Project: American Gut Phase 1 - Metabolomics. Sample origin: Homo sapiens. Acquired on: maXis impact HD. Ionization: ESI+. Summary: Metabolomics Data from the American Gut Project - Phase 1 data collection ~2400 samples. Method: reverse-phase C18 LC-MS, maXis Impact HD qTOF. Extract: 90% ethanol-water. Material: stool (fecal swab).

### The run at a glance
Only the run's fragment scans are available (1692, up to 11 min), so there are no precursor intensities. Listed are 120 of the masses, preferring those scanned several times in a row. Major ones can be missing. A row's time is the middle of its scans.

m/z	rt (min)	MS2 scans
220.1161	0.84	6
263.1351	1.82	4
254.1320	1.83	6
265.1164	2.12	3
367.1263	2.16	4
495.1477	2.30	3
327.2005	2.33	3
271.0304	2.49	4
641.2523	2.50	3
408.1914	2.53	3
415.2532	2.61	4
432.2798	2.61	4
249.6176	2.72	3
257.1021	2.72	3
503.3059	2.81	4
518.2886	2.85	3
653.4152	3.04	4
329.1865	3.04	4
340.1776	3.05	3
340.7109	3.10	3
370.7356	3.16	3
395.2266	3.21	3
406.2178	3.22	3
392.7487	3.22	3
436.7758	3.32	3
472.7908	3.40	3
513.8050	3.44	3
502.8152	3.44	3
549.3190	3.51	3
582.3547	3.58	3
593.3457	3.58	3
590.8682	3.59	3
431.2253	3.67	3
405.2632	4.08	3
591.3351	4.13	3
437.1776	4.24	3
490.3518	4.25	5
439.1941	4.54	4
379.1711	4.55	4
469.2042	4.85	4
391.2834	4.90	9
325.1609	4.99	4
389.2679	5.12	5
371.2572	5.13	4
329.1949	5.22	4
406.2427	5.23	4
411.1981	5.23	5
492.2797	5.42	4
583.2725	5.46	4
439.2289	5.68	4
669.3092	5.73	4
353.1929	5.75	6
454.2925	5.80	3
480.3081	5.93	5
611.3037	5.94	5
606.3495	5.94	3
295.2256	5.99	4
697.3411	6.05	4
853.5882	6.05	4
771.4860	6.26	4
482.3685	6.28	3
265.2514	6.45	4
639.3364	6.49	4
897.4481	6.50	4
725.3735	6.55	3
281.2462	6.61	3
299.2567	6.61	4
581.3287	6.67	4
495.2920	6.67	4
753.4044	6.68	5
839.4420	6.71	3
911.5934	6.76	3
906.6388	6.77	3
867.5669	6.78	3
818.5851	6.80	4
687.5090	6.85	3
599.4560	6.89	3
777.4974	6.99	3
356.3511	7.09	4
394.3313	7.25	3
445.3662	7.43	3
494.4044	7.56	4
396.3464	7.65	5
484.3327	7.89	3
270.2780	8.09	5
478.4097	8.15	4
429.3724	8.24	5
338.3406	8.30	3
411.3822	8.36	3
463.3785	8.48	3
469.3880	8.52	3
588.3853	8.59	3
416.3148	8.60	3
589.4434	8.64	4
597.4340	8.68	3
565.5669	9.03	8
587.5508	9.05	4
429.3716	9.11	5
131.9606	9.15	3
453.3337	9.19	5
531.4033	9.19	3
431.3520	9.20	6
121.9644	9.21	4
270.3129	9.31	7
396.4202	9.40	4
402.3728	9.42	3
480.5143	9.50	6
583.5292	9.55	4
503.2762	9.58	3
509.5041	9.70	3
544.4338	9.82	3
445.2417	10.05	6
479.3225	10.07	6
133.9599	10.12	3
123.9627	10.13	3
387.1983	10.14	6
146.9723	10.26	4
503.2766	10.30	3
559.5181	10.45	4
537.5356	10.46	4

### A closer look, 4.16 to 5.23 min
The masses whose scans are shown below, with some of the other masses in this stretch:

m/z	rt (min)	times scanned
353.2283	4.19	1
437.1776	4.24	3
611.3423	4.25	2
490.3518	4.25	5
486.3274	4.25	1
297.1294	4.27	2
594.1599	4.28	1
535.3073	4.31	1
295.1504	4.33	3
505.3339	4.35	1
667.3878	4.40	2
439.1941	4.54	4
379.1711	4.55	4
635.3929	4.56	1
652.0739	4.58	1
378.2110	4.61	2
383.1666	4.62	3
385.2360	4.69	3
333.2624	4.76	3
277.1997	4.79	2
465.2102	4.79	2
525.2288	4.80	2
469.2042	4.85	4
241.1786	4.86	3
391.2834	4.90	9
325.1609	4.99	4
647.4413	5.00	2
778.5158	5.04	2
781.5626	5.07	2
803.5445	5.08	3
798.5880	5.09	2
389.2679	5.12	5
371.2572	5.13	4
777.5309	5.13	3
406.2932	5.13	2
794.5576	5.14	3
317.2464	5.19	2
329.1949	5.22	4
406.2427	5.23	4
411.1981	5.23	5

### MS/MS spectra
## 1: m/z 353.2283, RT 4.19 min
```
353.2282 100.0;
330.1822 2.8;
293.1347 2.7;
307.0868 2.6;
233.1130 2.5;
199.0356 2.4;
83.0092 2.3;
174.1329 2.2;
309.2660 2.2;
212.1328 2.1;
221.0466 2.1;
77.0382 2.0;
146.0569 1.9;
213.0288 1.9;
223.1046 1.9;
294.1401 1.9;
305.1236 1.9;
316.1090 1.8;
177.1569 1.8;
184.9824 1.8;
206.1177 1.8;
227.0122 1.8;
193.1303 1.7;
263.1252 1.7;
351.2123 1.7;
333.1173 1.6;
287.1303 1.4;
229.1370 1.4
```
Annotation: Ion formula probably C20H33O5+. A better scan would help confirm this.

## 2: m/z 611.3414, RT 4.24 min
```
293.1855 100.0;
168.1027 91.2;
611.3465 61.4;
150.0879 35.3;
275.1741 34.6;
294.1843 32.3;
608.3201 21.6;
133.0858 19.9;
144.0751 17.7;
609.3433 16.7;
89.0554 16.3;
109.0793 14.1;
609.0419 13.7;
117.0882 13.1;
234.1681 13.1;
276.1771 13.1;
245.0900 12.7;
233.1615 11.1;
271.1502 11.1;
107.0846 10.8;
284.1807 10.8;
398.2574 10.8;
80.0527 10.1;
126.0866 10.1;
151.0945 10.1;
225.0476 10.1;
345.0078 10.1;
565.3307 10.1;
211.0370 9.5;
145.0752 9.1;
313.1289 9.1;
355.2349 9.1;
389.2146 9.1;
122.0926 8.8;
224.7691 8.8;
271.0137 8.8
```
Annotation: Mass differences fit CH2O2 to 565.3307. Small ions: 107.0846 C8H11+. No confident formula. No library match.

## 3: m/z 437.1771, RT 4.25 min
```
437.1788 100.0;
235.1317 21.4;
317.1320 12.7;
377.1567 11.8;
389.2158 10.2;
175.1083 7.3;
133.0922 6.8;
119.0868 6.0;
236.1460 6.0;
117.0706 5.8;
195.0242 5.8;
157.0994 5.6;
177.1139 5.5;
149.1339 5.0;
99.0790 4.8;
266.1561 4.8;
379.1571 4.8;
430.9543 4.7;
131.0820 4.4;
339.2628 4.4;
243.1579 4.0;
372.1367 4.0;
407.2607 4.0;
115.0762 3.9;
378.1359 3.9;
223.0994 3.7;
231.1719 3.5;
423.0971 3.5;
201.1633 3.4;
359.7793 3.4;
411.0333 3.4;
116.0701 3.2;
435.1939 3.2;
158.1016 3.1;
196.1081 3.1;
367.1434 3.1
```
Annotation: Small ions: 157.0994 C12H13+, 116.0701 C5H10NO2+. No confident formula. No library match.

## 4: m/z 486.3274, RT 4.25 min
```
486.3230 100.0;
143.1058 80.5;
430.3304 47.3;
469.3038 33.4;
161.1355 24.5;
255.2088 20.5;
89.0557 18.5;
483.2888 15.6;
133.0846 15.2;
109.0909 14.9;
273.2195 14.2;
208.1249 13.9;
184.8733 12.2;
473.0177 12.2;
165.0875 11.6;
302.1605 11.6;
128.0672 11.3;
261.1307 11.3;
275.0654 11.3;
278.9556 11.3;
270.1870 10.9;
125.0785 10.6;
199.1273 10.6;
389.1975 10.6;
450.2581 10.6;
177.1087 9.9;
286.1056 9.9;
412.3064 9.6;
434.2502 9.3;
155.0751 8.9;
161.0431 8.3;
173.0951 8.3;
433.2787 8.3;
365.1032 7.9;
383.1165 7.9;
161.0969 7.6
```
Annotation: Ion formula probably C22H48NO10+. A better scan would help confirm this.

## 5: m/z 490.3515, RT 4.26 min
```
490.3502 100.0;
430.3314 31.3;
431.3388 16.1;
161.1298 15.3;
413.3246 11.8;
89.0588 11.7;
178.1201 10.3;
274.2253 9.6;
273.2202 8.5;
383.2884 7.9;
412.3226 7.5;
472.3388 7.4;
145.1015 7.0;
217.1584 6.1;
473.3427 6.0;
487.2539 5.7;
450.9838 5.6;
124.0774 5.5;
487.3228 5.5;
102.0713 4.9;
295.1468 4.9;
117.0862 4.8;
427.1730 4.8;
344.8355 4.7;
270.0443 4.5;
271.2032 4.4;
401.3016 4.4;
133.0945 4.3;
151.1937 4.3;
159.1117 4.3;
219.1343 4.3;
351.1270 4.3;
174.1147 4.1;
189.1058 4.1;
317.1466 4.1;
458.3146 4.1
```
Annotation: Ion C29H48NO5+, likely [M+H]+ of C29H47NO5; structure open.

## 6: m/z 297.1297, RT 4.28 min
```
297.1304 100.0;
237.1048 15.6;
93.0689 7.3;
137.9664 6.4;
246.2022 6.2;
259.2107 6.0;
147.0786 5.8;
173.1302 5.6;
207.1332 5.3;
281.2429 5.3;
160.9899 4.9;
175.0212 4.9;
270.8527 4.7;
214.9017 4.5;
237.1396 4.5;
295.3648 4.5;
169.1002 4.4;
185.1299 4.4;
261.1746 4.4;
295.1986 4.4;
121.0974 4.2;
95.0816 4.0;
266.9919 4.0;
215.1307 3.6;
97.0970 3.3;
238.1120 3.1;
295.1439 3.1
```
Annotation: Ion formula C13H22NaO6+; adduct and structure open. A better scan would help confirm this.

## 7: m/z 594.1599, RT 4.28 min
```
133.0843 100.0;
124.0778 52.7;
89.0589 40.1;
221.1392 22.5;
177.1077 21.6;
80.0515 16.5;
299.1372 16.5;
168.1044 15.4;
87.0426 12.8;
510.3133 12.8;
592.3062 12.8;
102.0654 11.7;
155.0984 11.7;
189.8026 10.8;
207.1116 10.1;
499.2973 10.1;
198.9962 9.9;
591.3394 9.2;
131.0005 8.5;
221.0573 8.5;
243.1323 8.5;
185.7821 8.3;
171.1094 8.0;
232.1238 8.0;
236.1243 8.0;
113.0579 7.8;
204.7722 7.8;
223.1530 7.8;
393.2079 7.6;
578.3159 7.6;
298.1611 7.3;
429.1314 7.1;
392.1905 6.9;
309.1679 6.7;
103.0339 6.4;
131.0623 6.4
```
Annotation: Small ions: 89.0589 C4H9O2+, 87.0426 C4H7O2+. Commonly read as 89.0589 (polyethylene glycol unit), though other structures fit. No confident formula. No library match.

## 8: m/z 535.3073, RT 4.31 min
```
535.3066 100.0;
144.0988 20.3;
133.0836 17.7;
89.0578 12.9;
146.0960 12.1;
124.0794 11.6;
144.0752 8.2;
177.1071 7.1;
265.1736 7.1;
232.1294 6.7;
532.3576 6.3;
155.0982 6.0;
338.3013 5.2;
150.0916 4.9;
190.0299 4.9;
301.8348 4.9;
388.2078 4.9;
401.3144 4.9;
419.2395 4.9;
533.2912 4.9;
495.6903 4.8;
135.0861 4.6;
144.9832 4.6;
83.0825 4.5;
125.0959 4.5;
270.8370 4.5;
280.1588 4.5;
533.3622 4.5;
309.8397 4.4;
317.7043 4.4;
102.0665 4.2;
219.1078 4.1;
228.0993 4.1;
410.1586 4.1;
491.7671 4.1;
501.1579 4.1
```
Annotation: Ion formula probably C24H48NaO11+. Another ion of the same compound would help confirm this.

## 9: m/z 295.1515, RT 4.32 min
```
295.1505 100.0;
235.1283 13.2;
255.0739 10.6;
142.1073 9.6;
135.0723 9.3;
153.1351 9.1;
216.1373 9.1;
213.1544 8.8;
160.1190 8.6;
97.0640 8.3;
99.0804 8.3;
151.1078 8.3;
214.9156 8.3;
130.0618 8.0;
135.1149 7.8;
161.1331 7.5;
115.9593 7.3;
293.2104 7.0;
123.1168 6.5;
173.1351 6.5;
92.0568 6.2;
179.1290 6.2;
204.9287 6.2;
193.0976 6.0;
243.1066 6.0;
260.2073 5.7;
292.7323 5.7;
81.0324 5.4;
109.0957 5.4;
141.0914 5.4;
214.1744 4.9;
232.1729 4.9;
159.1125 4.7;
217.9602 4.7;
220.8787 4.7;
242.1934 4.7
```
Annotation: Ion formula probably C14H24NaO5+. A better scan would help confirm this.

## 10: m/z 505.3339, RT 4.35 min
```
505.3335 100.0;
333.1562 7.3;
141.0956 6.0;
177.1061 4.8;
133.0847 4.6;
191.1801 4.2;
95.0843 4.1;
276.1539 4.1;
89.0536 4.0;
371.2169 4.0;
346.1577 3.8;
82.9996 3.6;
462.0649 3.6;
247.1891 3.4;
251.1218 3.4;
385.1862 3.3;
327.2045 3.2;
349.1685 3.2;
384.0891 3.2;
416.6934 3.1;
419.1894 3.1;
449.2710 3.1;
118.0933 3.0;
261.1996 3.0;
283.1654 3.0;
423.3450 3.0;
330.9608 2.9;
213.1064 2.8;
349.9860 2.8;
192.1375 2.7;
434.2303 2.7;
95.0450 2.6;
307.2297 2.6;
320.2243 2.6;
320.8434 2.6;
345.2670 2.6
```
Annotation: Ion formula probably C24H50NaO9+. Another ion of the same compound would help confirm this.

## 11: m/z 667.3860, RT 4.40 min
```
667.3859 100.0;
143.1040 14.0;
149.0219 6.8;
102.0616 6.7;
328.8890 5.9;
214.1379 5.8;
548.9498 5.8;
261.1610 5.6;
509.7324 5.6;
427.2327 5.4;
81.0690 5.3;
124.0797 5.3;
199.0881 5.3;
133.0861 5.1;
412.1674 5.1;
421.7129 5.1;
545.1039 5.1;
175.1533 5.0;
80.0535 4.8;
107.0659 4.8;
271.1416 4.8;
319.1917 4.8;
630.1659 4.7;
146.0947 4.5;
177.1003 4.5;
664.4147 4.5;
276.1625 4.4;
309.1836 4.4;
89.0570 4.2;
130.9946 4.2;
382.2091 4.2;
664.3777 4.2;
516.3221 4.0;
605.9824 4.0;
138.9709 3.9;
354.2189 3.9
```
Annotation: Ion formula C30H60NaO14+; adduct and structure open. Another ion of the same compound would help confirm this.

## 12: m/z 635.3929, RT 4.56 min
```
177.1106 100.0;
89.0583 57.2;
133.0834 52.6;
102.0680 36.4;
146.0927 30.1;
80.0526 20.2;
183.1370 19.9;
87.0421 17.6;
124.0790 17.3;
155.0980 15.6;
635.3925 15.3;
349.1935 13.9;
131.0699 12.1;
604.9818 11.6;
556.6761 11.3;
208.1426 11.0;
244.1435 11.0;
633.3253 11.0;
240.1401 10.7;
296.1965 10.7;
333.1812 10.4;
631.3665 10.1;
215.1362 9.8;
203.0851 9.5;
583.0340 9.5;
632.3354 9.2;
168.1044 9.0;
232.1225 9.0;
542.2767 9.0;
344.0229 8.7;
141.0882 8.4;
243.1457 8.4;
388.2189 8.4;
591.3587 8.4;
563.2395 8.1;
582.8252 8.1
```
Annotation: Small ions: 89.0583 C4H9O2+, 87.0421 C4H7O2+. Commonly read as 89.0583 (polyethylene glycol unit), though other structures fit. No confident formula. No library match.

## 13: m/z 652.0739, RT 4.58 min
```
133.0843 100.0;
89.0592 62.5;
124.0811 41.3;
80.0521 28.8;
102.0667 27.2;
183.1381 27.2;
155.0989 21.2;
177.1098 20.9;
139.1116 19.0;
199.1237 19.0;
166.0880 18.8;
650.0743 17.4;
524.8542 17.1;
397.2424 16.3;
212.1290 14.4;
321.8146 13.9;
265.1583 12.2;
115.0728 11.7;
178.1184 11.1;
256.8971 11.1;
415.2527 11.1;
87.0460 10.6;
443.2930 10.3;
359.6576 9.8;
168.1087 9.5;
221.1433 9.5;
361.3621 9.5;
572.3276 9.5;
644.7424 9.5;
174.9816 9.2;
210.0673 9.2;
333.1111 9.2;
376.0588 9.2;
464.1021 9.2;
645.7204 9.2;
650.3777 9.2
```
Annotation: Small ions: 139.1116 C9H15O+, 89.0592 C4H9O2+. Commonly read as 89.0592 (polyethylene glycol unit), though other structures fit. No confident formula. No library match.

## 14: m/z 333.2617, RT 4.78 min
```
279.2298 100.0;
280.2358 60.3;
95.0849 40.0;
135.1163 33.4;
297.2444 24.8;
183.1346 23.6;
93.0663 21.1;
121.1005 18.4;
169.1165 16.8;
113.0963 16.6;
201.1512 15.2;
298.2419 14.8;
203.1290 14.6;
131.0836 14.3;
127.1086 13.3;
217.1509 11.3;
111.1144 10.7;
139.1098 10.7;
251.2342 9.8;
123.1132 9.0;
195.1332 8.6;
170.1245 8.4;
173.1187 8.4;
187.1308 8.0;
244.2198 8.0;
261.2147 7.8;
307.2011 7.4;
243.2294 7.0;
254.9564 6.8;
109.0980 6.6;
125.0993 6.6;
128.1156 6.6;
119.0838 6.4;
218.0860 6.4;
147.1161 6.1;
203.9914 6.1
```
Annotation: Ion C18H37O5+, likely [M+H]+ of C18H36O5; structure open. Estimated probability 0.94. Class: Fatty Acyls.
Structure candidates for C18H36O5 [M+H]+, most likely first: 10,11,12-trihydroxyoctadecanoic acid, CCCCCCC(O)C(O)C(O)CCCCCCCCC(=O)O, p=0.09; 9,11,12-trihydroxyoctadecanoic acid, CCCCCCC(O)C(O)CC(O)CCCCCCCC(=O)O, p=0.04; 9,10,12-trihydroxyoctadecanoic acid, CCCCCCC(O)CC(O)C(O)CCCCCCCC(=O)O, p=0.04; Isophloionolic acid, O=C(O)CCCCCCCC(O)C(O)CCCCCCCCO, p=0.03; something else, p=0.80
Peak assignments: m/z 95.0849 C7H11+; m/z 113.0963 C7H13O+; m/z 119.0838 C9H11+; m/z 121.1005 C9H13+; m/z 131.0836 C10H11+; m/z 135.1163 C10H15+; m/z 139.1098 C9H15O+; m/z 147.1161 C11H15+; m/z 187.1308 C10H19O3+ (loss of C8H18O2); m/z 243.2294 C15H31O2+ (loss of C3H6O3); m/z 251.2342 C17H31O+; m/z 279.2298 C18H31O2+ (loss of 3 H2O)

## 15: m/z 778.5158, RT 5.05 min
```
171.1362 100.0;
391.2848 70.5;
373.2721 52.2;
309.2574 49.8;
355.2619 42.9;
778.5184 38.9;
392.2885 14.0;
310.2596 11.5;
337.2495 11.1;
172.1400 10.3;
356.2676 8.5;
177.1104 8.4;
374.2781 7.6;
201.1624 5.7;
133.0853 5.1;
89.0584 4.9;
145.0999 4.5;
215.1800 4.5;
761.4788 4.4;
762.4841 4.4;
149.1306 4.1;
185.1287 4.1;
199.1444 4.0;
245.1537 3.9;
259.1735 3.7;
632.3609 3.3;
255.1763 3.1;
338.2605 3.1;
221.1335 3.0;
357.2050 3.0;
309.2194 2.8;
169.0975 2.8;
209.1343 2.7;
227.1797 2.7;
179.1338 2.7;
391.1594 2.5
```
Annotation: Ion formula C36H76NO16+; adduct and structure open. Estimated probability 0.92. Class: Fatty Acyls.
Peak assignments: m/z 89.0584 C4H9O2+; m/z 145.0999 C11H13+; m/z 149.1306 C11H17+; m/z 171.1362 C10H19O2+; m/z 177.1104 C8H17O4+; m/z 201.1624 C15H21+; m/z 337.2495 C24H33O+; m/z 355.2619 C24H35O2+; m/z 373.2721 C24H37O3+; m/z 391.2848 C27H37NO+•; m/z 761.4788 C36H73O16+ (loss of NH3); m/z 778.5184 precursor

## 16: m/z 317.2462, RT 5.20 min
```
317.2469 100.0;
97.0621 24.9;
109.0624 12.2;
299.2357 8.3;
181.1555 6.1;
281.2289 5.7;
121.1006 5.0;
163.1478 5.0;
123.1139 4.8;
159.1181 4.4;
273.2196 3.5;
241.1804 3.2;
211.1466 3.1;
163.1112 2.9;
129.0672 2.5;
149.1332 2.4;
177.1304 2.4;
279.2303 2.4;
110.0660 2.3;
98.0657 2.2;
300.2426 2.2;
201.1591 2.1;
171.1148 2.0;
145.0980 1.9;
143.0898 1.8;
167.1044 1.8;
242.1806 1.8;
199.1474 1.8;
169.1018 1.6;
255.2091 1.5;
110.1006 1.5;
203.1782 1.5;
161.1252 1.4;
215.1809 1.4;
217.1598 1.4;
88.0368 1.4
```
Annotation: Ion formula C21H33O2+; adduct and structure open.

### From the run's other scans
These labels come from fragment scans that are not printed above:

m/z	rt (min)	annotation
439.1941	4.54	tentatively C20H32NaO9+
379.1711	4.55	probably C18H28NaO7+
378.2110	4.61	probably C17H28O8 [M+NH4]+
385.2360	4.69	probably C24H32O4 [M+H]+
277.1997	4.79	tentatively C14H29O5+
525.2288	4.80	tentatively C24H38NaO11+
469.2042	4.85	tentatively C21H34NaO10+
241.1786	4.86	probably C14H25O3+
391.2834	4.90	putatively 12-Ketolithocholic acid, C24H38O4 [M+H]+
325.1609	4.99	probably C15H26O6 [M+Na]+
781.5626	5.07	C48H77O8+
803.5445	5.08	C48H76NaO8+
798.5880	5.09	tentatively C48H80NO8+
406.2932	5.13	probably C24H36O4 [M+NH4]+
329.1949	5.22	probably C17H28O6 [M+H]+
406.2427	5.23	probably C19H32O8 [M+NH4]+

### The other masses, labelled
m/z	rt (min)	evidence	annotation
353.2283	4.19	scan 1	tentatively C20H33O5+
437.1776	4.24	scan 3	unlabelled
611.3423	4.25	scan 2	unlabelled
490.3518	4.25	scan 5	probably C29H47NO5 [M+H]+
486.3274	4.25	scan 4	tentatively C22H48NO10+
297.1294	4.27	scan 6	probably C13H22NaO6+
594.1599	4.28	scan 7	unlabelled
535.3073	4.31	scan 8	tentatively C24H48NaO11+
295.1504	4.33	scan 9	tentatively C14H24NaO5+
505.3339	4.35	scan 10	tentatively C24H50NaO9+
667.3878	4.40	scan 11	probably C30H60NaO14+
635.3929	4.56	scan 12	unlabelled
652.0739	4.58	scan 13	unlabelled
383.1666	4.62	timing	probably [M+Na]+ of the molecule that gives 378.2110 (C17H28O8)
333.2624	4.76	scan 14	probably C18H36O5 [M+H]+
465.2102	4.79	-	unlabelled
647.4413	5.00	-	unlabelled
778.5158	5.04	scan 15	C36H76NO16+
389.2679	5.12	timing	probably [M+H]+ of the molecule that gives 406.2932 (C24H36O4)
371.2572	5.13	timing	probably [M+H-H2O]+ of the molecule that gives 406.2932 (C24H36O4)
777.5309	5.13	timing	probably [2M+H]+ of the molecule that gives 406.2932 (C24H36O4)
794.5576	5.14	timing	probably [2M+NH4]+ of the molecule that gives 406.2932 (C24H36O4)
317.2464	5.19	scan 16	probably C21H33O2+
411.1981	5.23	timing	probably [M+Na]+ of the molecule that gives 406.2427 (C19H32O8)

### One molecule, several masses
- At 4.61 min, 2 masses probably come from one molecule, C17H28O8: 378.2110 [M+NH4]+ and 383.1666 [M+Na]+.
- At 5.13 min, 5 masses probably come from one molecule, C24H36O4: 406.2932 [M+NH4]+, 389.2679 [M+H]+, 371.2572 [M+H-H2O]+, 777.5309 [2M+H]+ and 794.5576 [2M+NH4]+.
- At 5.23 min, 2 masses probably come from one molecule, C19H32O8: 406.2427 [M+NH4]+ and 411.1981 [M+Na]+.